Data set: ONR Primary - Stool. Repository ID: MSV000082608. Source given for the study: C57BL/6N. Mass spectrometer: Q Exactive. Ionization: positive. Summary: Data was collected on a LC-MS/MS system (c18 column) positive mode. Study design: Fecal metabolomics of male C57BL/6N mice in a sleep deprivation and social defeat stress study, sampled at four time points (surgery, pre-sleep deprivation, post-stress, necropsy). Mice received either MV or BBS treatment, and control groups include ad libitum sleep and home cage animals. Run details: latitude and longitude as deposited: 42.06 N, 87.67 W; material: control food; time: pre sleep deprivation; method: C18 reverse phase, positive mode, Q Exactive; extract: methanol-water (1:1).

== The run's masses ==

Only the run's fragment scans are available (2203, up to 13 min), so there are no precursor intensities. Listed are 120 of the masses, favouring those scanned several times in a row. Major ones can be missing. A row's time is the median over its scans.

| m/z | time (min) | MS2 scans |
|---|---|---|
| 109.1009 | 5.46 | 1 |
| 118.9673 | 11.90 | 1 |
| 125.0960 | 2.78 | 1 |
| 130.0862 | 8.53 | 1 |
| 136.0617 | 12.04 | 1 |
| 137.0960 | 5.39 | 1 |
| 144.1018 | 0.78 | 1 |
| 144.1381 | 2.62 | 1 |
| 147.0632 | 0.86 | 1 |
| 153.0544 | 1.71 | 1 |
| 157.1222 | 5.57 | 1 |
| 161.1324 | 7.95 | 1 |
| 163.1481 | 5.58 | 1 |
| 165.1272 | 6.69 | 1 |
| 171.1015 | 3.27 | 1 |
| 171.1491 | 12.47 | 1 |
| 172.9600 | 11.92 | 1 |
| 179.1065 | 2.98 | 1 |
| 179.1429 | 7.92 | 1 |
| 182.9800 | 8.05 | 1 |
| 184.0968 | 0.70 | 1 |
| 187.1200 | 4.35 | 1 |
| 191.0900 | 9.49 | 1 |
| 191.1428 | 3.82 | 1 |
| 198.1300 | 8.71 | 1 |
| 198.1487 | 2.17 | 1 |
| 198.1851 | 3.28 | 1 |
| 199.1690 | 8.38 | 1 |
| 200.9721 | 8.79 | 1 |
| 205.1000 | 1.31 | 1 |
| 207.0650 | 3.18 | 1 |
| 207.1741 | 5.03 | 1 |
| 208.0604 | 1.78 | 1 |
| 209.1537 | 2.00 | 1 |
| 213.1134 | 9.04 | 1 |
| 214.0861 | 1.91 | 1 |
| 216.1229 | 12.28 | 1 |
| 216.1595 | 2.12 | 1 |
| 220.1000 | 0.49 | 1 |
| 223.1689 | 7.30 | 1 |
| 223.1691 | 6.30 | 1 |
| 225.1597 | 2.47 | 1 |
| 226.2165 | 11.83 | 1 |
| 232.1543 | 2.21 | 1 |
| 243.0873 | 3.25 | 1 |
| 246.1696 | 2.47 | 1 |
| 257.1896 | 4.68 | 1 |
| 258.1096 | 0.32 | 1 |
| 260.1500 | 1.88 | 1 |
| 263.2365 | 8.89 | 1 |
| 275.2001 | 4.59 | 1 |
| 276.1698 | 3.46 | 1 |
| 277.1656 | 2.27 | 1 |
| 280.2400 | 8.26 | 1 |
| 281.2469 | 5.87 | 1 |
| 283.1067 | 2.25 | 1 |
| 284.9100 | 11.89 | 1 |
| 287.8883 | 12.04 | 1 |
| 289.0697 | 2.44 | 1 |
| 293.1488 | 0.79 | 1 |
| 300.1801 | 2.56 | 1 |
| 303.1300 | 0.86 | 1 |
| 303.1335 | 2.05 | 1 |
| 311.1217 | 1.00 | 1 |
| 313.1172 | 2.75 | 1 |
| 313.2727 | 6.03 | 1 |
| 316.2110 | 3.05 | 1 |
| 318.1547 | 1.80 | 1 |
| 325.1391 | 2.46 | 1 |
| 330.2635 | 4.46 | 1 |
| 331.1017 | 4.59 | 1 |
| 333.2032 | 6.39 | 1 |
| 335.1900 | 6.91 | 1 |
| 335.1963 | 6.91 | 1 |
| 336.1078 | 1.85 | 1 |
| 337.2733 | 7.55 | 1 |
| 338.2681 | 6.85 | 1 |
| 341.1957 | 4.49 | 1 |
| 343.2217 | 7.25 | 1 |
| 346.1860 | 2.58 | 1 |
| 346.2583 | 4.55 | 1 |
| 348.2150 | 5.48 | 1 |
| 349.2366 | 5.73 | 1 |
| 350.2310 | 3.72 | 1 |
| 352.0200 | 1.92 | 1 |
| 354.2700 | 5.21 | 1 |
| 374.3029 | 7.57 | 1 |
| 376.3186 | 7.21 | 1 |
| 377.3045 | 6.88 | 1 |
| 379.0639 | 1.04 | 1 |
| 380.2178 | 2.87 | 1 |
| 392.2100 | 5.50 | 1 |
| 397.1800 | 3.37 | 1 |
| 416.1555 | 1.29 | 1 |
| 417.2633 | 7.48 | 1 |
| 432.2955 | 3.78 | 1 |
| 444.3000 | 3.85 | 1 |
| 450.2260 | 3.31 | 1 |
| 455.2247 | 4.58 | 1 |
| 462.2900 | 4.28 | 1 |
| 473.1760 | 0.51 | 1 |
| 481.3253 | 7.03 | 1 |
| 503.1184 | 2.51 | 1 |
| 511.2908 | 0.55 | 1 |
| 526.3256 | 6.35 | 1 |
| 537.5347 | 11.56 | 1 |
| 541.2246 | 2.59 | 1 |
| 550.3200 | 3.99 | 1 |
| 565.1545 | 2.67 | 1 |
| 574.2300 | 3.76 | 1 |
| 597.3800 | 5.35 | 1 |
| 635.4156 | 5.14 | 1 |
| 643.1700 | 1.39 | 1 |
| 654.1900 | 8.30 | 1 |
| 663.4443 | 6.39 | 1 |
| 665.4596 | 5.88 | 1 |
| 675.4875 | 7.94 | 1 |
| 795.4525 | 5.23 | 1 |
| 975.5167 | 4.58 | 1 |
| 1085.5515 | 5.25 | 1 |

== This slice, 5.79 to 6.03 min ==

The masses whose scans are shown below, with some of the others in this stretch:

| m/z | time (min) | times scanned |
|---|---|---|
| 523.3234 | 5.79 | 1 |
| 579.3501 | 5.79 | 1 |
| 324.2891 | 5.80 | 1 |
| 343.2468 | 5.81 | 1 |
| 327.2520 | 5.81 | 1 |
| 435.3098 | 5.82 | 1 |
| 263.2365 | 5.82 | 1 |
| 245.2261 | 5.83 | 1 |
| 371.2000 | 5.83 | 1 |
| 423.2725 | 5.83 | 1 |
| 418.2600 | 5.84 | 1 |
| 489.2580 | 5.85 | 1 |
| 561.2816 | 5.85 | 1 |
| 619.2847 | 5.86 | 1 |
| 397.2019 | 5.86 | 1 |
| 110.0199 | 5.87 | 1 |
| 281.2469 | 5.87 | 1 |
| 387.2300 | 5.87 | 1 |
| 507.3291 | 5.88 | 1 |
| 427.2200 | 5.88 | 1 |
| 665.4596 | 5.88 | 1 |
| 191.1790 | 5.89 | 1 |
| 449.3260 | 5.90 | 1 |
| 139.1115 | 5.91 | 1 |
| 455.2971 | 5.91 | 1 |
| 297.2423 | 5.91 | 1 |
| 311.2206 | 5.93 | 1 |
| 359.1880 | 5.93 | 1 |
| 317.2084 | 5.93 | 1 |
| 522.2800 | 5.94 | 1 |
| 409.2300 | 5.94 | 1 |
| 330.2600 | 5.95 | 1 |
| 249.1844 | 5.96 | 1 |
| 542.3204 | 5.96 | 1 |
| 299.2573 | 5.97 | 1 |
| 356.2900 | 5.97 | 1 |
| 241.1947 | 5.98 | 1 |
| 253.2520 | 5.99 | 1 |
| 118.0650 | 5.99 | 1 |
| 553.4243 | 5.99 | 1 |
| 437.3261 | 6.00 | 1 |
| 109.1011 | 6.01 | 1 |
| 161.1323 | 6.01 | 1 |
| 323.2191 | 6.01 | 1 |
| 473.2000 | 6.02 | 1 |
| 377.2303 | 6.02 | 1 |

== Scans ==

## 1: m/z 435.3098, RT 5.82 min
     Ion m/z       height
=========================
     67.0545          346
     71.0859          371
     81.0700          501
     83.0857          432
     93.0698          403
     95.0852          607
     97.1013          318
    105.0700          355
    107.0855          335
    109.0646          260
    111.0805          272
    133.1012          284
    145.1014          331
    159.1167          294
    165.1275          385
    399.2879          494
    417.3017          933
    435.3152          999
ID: Mass differences fit 2 H2O to 399.2879. Small ions: 165.1275 C11H17O+, 159.1167 C12H15+, 145.1014 C11H13+, 133.1012 C10H13+, 111.0805 C7H11O+, 109.0646 C7H9O+, 107.0855 C8H11+, 105.0700 C8H9+, 97.1013 C7H13+, 95.0852 C7H11+, 93.0698 C7H9+, 83.0857 C6H11+, 81.0700 C6H9+, 71.0859 C5H11+, 67.0545 C5H7+.

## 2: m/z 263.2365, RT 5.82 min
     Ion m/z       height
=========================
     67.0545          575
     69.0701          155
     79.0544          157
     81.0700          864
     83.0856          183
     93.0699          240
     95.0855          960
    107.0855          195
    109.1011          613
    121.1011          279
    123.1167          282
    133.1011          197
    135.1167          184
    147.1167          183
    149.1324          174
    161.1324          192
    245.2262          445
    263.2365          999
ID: The ion is C18H31O+. Class: Fatty Acyls.
Annotated peaks: 263.2365 = precursor | 245.2262 = C18H29+ (H2O lost) | 161.1324 = C12H17+ (C6H14O lost) | 149.1324 = C11H17+ (C7H14O lost) | 147.1167 = C11H15+ (C7H16O lost) | 135.1167 = C10H15+ (C8H16O lost) | 133.1011 = C10H13+ (C8H18O lost) | 123.1167 = C9H15+ (C9H16O lost) | 121.1011 = C9H13+ (C9H18O lost) | 109.1011 = C8H13+ (C10H18O lost) | 107.0855 = C8H11+ (C10H20O lost) | 95.0855 = C7H11+ (C11H20O lost) | 93.0699 = C7H9+ (C11H22O lost) | 83.0856 = C6H11+ (C12H20O lost) | 81.0700 = C6H9+ (C12H22O lost) | 79.0544 = C6H7+ (C12H24O lost) | 69.0701 = C5H9+ (C13H22O lost) | 67.0545 = C5H7+ (C13H24O lost)

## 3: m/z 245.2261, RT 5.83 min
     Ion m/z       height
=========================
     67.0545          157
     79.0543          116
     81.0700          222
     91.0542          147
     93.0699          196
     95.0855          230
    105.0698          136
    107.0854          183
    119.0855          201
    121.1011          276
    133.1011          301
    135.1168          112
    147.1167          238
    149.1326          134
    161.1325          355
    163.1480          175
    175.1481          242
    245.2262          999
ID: The ion is C18H29+.
Annotated peaks: 245.2262 = precursor | 175.1481 = C13H19+ (C5H10 lost) | 163.1480 = C12H19+ (C6H10 lost) | 161.1325 = C12H17+ (C6H12 lost) | 149.1326 = C11H17+ (C7H12 lost) | 147.1167 = C11H15+ (C7H14 lost) | 135.1168 = C10H15+ (C8H14 lost) | 133.1011 = C10H13+ (C8H16 lost) | 121.1011 = C9H13+ (C9H16 lost) | 119.0855 = C9H11+ (C9H18 lost) | 107.0854 = C8H11+ (C10H18 lost) | 105.0698 = C8H9+ (C10H20 lost) | 95.0855 = C7H11+ (C11H18 lost) | 93.0699 = C7H9+ (C11H20 lost) | 91.0542 = C7H7+ (C11H22 lost) | 81.0700 = C6H9+ (C12H20 lost) | 79.0543 = C6H7+ (C12H22 lost) | 67.0545 = C5H7+ (C13H22 lost)

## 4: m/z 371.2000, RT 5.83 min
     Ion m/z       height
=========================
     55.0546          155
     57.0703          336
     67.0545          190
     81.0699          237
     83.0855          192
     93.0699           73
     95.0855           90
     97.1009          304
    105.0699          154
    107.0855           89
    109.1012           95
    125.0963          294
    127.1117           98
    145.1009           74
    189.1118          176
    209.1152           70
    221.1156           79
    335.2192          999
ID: Small ions: 145.1009 C11H13+, 127.1117 C8H15O+, 125.0963 C8H13O+, 109.1012 C8H13+, 107.0855 C8H11+, 105.0699 C8H9+, 97.1009 C7H13+, 95.0855 C7H11+, 93.0699 C7H9+, 83.0855 C6H11+, 81.0699 C6H9+, 67.0545 C5H7+, 57.0703 C4H9+, 55.0546 C4H7+.

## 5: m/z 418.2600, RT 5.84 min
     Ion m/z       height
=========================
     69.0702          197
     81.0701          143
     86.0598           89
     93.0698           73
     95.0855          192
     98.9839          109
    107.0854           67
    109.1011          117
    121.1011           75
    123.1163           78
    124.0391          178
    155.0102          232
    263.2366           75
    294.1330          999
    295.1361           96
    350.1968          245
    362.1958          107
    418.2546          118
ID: Mass differences fit C5H8 to 350.1968. Small ions: 124.0391 C6H6NO2+, 123.1163 C9H15+, 121.1011 C9H13+, 109.1011 C8H13+, 107.0854 C8H11+, 95.0855 C7H11+, 93.0698 C7H9+, 86.0598 C4H8NO+, 81.0701 C6H9+, 69.0702 C5H9+.

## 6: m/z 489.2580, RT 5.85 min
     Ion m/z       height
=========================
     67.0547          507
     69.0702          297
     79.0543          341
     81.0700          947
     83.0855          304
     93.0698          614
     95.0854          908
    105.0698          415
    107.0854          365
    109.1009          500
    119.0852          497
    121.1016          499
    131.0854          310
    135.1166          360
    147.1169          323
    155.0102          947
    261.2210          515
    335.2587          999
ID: Tentative formulas, best first: C22H43NaO8P+ 0.20. Small ions: 147.1169 C11H15+, 135.1166 C10H15+, 131.0854 C10H11+, 121.1016 C9H13+, 119.0852 C9H11+, 109.1009 C8H13+, 107.0854 C8H11+, 105.0698 C8H9+, 95.0854 C7H11+, 93.0698 C7H9+, 83.0855 C6H11+, 81.0700 C6H9+, 79.0543 C6H7+, 69.0702 C5H9+, 67.0547 C5H7+.

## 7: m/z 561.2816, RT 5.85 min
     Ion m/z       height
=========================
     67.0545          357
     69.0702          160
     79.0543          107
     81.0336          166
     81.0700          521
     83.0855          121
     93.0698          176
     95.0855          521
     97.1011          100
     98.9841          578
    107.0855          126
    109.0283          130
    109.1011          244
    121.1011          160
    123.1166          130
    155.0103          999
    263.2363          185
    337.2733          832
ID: Tentatively the lipid LPI 18:2 (C27H49O12P, [M+H-2H2O]+).
Annotated peaks: 337.2733 = C21H37O3+ | 263.2363 = C18H31O+ | 155.0103 = C3H8O5P+ | 123.1166 = C9H15+ | 121.1011 = C9H13+ | 109.1011 = C8H13+ | 109.0283 = C6H5O2+ | 107.0855 = C8H11+ | 98.9841 = H4O4P+ | 97.1011 = C7H13+ | 95.0855 = C7H11+ | 93.0698 = C7H9+ | 83.0855 = C6H11+ | 81.0700 = C6H9+ | 81.0336 = C5H5O+ | 79.0543 = C6H7+ | 69.0702 = C5H9+ | 67.0545 = C5H7+

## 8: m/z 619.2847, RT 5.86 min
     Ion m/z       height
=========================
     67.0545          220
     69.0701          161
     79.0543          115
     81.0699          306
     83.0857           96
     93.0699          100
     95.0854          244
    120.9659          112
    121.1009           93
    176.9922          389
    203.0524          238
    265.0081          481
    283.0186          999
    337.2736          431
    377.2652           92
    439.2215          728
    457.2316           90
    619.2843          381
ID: Tentatively the lipid LPI 18:2 (C27H49O12P, [M+Na]+).
Annotated peaks: 619.2843 = precursor | 457.2316 = C21H39NaO7P+ (C6H10O5 lost) | 439.2215 = C21H37NaO6P+ (C6H12O6 lost) | 377.2652 = C21H38NaO4+ | 337.2736 = C21H37O3+ | 283.0186 = C6H13NaO9P+ | 265.0081 = C6H11NaO8P+ | 203.0524 = C6H12NaO6+ | 176.9922 = C3H7NaO5P+ | 121.1009 = C9H13+ | 95.0854 = C7H11+ | 93.0699 = C7H9+ | 83.0857 = C6H11+ | 81.0699 = C6H9+ | 79.0543 = C6H7+ | 69.0701 = C5H9+ | 67.0545 = C5H7+

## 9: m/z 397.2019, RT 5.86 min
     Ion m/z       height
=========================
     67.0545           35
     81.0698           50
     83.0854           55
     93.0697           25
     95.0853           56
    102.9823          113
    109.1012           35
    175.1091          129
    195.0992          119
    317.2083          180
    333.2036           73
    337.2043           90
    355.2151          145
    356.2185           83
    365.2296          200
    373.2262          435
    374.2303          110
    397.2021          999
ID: Small ions: 109.1012 C8H13+, 95.0853 C7H11+, 93.0697 C7H9+, 83.0854 C6H11+, 81.0698 C6H9+, 67.0545 C5H7+.

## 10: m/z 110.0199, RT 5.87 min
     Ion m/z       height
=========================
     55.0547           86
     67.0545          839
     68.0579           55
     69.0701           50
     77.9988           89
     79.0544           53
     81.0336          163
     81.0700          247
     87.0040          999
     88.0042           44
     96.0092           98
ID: Not annotated.

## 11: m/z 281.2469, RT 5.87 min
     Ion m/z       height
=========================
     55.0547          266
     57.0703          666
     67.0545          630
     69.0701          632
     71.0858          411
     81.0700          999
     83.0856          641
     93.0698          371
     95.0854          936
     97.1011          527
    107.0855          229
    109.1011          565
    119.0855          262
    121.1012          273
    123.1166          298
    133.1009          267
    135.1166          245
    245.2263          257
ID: The ion is C18H33O2+. Class: Fatty Acyls.
Annotated peaks: 245.2263 = C18H29+ (2 H2O lost) | 135.1166 = C10H15+ (C8H18O2 lost) | 133.1009 = C10H13+ | 123.1166 = C9H15+ (C9H18O2 lost) | 121.1012 = C9H13+ (C9H20O2 lost) | 119.0855 = C9H11+ | 109.1011 = C8H13+ (C10H20O2 lost) | 107.0855 = C8H11+ (C10H22O2 lost) | 97.1011 = C7H13+ (C11H20O2 lost) | 95.0854 = C7H11+ (C11H22O2 lost) | 93.0698 = C7H9+ (C11H24O2 lost) | 83.0856 = C6H11+ (C12H22O2 lost) | 81.0700 = C6H9+ | 71.0858 = C5H11+ | 69.0701 = C5H9+ | 67.0545 = C5H7+ | 57.0703 = C4H9+ | 55.0547 = C4H7+

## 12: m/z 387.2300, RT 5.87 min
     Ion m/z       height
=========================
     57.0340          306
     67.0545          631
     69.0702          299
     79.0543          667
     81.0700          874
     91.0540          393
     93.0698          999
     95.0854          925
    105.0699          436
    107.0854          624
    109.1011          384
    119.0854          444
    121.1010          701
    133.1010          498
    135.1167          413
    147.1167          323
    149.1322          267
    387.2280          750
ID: Best ion formula, uncertain: C25H32NaO2+. This ion alone may not settle the call.
Annotated peaks: 387.2280 = precursor | 149.1322 = C11H17+ | 147.1167 = C11H15+ | 135.1167 = C10H15+ | 133.1010 = C10H13+ | 121.1010 = C9H13+ | 119.0854 = C9H11+ | 109.1011 = C8H13+ | 107.0854 = C8H11+ | 105.0699 = C8H9+ | 95.0854 = C7H11+ | 93.0698 = C7H9+ | 91.0540 = C7H7+ | 81.0700 = C6H9+ | 79.0543 = C6H7+ | 69.0702 = C5H9+ | 67.0545 = C5H7+ | 57.0340 = C3H5O+

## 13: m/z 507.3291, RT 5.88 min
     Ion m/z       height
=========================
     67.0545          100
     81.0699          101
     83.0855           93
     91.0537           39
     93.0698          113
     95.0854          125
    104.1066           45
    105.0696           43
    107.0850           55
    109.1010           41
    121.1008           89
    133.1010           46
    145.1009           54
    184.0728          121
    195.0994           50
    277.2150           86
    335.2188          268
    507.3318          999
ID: Small ions: 145.1009 C11H13+, 133.1010 C10H13+, 121.1008 C9H13+, 109.1010 C8H13+, 107.0850 C8H11+, 105.0696 C8H9+, 104.1066 C5H14NO+, 95.0854 C7H11+, 93.0698 C7H9+, 91.0537 C7H7+, 83.0855 C6H11+, 81.0699 C6H9+, 67.0545 C5H7+.

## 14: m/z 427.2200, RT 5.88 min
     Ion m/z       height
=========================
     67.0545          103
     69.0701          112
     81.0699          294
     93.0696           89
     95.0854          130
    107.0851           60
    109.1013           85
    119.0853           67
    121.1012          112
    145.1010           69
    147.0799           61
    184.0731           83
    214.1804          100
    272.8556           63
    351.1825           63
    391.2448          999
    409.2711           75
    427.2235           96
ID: Mass differences fit HCl to 391.2448. Small ions: 145.1010 C11H13+, 121.1012 C9H13+, 119.0853 C9H11+, 109.1013 C8H13+, 107.0851 C8H11+, 95.0854 C7H11+, 93.0696 C7H9+, 81.0699 C6H9+, 69.0701 C5H9+, 67.0545 C5H7+.

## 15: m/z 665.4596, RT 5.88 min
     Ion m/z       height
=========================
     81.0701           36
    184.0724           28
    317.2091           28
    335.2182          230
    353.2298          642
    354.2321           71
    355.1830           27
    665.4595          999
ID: Ion C36H66NaO9+, likely [M+Na]+ of C36H66O9; structure open. A better scan would help confirm this.
Annotated peaks: 665.4595 = precursor | 353.2298 = C18H34NaO5+ | 335.2182 = C18H32NaO4+ | 317.2091 = C18H30NaO3+ | 81.0701 = C6H9+

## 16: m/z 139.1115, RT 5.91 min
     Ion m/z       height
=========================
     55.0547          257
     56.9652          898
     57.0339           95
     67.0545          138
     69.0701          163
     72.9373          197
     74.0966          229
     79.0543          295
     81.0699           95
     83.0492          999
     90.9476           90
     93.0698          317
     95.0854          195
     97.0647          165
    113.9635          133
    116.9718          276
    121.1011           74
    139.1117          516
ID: Ion C9H15O+, likely [M+H]+ of C9H14O; structure open.
Annotated peaks: 139.1117 = precursor | 121.1011 = C9H13+ (H2O lost) | 97.0647 = C6H9O+ (C3H6 lost) | 95.0854 = C7H11+ (C2H4O lost) | 93.0698 = C7H9+ (C2H6O lost) | 83.0492 = C5H7O+ (C4H8 lost) | 81.0699 = C6H9+ (C3H6O lost) | 79.0543 = C6H7+ (C3H8O lost) | 69.0701 = C5H9+ (C4H6O lost) | 67.0545 = C5H7+ (C4H8O lost) | 57.0339 = C3H5O+ (C6H10 lost) | 55.0547 = C4H7+ (C5H8O lost)
Candidates for C9H14O [M+H]+, with the chance of each: 2,4-Nonadienal, CCCCC=CC=CC=O: 0.46 | 7-methylocta-2,4-dienal, CC(C)CC=CC=CC=O: 0.03 | other: 0.51

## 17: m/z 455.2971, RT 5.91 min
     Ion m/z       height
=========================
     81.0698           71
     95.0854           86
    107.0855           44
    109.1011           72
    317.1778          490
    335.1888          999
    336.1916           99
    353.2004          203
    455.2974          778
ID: Small ions: 109.1011 C8H13+, 95.0854 C7H11+, 81.0698 C6H9+.

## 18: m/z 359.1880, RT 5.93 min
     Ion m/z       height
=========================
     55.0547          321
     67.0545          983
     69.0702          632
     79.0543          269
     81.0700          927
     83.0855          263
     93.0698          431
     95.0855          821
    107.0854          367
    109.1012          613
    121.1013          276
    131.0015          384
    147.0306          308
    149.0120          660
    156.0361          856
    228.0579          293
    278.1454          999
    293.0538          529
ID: Small ions: 121.1013 C9H13+, 109.1012 C8H13+, 107.0854 C8H11+, 95.0855 C7H11+, 93.0698 C7H9+, 83.0855 C6H11+, 81.0700 C6H9+, 79.0543 C6H7+, 69.0702 C5H9+, 67.0545 C5H7+, 55.0547 C4H7+.

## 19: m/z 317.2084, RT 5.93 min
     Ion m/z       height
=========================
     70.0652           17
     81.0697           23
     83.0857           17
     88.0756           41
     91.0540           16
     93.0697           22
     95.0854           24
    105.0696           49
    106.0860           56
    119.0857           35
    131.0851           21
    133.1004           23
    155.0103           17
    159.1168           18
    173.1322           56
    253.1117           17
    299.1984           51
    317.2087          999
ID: Mass differences fit H2O to 299.1984. Small ions: 119.0857 C9H11+, 106.0860 C4H12NO2+, 105.0696 C8H9+, 95.0854 C7H11+, 93.0697 C7H9+, 91.0540 C7H7+, 88.0756 C4H10NO+, 83.0857 C6H11+, 81.0697 C6H9+, 70.0652 C4H8N+.

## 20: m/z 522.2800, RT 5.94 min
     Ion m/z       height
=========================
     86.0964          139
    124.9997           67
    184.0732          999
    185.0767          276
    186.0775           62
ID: Probably LPS 18:2, C24H44NO9P, as [M+H]+. A better scan would help confirm this.
Annotated peaks: 184.0732 = C5H15NO4P+ | 124.9997 = C2H6O4P+ | 86.0964 = C5H12N+

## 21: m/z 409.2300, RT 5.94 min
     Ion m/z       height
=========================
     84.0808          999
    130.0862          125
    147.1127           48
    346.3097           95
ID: Tentative formulas, best first: C19H34N2NaO6+ 0.11. Small ions: 130.0862 C6H12NO2+, 84.0808 C5H10N+.

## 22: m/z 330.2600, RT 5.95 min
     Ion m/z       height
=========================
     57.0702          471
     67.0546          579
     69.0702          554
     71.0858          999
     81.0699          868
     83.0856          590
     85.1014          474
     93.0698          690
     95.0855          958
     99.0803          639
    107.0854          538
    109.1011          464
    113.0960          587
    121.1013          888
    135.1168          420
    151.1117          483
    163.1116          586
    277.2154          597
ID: Small ions: 121.1013 C9H13+, 113.0960 C7H13O+, 109.1011 C8H13+, 107.0854 C8H11+, 99.0803 C6H11O+, 95.0855 C7H11+, 93.0698 C7H9+, 85.1014 C6H13+, 83.0856 C6H11+, 81.0699 C6H9+, 71.0858 C5H11+, 69.0702 C5H9+, 67.0546 C5H7+, 57.0702 C4H9+.

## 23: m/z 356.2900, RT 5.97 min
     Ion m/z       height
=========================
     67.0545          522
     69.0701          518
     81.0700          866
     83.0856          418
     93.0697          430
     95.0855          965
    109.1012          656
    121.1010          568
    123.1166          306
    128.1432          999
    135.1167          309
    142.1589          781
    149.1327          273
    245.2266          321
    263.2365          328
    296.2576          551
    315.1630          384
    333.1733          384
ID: Tentative formulas, best first: C19H38N3O3+ 0.54. If right, neutral C19H37N3O3, [M+H]+. If C19H38N3O3+: fragment formulas: 296.2576 C18H34NO2+, 263.2365 C18H31O+, 245.2266 C18H29+, 149.1327 C11H17+, 142.1589 C9H20N+, 135.1167 C10H15+, 128.1432 C8H18N+, 123.1166 C9H15+, 121.1010 C9H13+, 109.1012 C8H13+, 95.0855 C7H11+, 93.0697 C7H9+, 83.0856 C6H11+, 81.0700 C6H9+, 69.0701 C5H9+, 67.0545 C5H7+.

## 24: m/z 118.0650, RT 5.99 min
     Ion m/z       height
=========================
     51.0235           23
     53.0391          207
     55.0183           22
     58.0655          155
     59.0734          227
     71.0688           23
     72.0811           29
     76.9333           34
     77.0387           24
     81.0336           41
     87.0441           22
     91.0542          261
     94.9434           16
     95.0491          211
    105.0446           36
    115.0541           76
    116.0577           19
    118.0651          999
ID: The ion is C8H8N+.

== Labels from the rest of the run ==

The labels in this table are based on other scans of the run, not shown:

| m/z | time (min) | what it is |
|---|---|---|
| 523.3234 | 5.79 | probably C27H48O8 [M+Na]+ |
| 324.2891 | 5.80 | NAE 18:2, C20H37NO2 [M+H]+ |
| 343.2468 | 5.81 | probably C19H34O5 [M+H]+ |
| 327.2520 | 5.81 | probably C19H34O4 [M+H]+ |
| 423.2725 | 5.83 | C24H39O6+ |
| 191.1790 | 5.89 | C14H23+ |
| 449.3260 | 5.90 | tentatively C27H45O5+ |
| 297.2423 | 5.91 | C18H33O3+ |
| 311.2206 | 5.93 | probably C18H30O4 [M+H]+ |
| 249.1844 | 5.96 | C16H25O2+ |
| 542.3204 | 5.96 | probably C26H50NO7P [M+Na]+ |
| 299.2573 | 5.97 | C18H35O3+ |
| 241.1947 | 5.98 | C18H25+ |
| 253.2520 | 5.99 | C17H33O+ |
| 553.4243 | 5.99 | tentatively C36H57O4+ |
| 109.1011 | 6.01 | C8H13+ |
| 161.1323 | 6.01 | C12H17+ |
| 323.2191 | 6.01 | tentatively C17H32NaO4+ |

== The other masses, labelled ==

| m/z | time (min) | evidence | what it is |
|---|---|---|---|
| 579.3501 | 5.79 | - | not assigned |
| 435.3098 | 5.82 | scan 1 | not assigned |
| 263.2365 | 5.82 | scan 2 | C18H31O+ |
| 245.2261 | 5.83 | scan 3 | C18H29+ |
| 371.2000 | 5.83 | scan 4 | not assigned |
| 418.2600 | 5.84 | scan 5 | not assigned |
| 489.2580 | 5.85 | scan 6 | not assigned |
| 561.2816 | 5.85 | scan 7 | tentatively LPI 18:2, C27H49O12P [M+H-2H2O]+ |
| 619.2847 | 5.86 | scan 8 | tentatively LPI 18:2, C27H49O12P [M+Na]+ |
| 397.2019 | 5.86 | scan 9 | not assigned |
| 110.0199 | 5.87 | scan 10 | not assigned |
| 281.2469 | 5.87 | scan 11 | C18H33O2+ |
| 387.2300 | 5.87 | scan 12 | tentatively C25H32NaO2+ |
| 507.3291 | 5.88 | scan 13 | not assigned |
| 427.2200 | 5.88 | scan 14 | not assigned |
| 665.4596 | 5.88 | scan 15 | probably C36H66O9 [M+Na]+ |
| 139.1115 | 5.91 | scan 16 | probably C9H14O [M+H]+ |
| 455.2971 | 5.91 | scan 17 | not assigned |
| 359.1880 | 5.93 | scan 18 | not assigned |
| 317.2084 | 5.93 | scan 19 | not assigned |
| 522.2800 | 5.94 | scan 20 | likely LPS 18:2, C24H44NO9P [M+H]+ |
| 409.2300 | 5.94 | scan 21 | not assigned |
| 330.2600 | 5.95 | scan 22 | not assigned |
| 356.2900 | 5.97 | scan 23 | not assigned |
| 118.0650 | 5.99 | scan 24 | probably C8H8N+ |
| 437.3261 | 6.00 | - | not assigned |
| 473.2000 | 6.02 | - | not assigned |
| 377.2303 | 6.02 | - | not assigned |